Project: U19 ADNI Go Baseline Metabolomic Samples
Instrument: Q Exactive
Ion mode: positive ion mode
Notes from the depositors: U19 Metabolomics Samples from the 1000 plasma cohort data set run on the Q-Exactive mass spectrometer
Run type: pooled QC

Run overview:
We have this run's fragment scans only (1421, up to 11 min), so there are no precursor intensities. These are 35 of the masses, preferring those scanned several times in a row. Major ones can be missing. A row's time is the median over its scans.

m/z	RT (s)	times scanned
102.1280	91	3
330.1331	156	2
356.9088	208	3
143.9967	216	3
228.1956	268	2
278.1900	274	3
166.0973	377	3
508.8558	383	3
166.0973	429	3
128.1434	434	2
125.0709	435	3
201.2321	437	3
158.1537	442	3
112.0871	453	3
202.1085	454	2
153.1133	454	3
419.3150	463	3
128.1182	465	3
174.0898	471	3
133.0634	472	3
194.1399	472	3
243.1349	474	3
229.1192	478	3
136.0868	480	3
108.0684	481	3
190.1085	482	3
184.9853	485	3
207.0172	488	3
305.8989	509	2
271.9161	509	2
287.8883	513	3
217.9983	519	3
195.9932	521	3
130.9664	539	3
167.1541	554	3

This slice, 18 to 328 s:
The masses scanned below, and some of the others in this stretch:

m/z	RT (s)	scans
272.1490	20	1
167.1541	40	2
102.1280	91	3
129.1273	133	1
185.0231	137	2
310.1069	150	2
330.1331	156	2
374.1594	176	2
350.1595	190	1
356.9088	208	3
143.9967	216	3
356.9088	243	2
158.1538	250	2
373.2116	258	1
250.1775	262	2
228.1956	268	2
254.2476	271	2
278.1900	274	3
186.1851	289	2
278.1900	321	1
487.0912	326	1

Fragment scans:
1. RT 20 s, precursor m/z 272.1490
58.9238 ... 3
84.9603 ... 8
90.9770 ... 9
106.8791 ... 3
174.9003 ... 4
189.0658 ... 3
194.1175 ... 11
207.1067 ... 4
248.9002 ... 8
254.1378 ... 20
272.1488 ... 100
Ion formula probably C13H22NO5+. This scan alone may not settle the call.

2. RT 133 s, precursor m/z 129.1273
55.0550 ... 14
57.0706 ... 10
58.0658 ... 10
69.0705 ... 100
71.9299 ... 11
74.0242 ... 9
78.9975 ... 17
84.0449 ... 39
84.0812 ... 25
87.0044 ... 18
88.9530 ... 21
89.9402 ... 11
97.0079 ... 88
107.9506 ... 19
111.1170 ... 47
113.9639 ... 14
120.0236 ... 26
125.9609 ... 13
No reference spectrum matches. No confident formula. Neutral losses: H2O to 111.1170. By mass alone: 111.1170 C8H15+, 84.0812 C5H10N+, 69.0705 C5H9+, 58.0658 C3H8N+. Possible markers: 84.0812 (lysine or pipecolate immonium).

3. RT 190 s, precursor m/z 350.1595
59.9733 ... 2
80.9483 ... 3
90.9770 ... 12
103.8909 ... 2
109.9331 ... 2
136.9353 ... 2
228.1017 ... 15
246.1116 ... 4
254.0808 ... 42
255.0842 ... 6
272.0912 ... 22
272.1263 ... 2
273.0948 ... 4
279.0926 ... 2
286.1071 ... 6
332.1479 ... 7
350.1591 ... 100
Tentatively CCOC(=O)C1(C#N)C(c2ccccc2)C(OC)(OC)C1(OC)OC (C18H23NO6, [M+H]+). This scan alone may not settle the call. Confidence 0.64.
Structure candidates for C18H23NO6 [M+H]+, most likely first:
- CCOC(=O)C1(C#N)C(c2ccccc2)C(OC)(OC)C1(OC)OC 0.64
- other 0.36

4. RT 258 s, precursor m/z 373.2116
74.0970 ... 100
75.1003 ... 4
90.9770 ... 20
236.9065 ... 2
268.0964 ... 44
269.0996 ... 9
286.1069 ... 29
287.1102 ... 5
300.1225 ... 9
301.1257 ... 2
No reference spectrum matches. Tentative formulas, best first: C21H29N2O4+, score 0.46. By mass alone: 74.0970 C4H12N+.

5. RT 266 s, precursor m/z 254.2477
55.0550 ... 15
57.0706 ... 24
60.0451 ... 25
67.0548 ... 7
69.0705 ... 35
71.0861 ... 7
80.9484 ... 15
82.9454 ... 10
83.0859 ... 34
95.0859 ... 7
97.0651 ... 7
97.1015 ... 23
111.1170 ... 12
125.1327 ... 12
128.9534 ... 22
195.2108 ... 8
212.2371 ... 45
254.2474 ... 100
C16H32NO+; most likely C16H31NO as [M+H]+. No structure assigned. Confidence 0.78.

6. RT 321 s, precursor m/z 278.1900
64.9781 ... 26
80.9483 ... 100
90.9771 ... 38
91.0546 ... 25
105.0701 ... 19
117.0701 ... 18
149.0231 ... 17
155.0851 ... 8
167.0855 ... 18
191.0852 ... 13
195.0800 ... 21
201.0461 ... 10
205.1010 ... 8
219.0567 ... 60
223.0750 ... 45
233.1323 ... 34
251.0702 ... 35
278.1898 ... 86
Composition C20H24N+; not identified further. Much of the strong signal is not assigned to this ion.

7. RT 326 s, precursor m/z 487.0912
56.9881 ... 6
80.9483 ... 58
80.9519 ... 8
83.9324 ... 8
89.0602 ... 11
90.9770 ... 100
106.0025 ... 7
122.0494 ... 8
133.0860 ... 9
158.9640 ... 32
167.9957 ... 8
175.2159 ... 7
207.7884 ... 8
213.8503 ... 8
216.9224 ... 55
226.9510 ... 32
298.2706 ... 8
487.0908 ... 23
Likely inorganic or metal-containing ion. Confidence 0.65.

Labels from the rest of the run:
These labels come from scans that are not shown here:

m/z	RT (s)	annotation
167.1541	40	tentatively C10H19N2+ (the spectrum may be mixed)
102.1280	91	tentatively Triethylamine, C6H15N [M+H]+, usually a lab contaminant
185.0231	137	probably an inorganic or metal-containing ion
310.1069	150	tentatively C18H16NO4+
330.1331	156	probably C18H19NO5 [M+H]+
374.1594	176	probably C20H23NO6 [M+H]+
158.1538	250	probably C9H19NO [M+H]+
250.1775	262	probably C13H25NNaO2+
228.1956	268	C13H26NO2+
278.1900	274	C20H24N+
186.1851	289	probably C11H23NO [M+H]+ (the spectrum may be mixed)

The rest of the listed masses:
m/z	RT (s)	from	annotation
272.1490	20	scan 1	tentatively C13H22NO5+
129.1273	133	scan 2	unknown
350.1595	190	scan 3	tentatively CCOC(=O)C1(C#N)C(c2ccccc2)C(OC)(OC)C1(OC)OC, C18H23NO6 [M+H]+
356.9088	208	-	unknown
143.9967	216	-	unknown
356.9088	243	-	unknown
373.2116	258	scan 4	unknown
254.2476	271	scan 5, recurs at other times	probably C16H31NO [M+H]+ (perhaps background, or a peak's tail)
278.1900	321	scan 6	probably C20H24N+ (the spectrum may be mixed)
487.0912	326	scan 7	probably an inorganic or metal-containing ion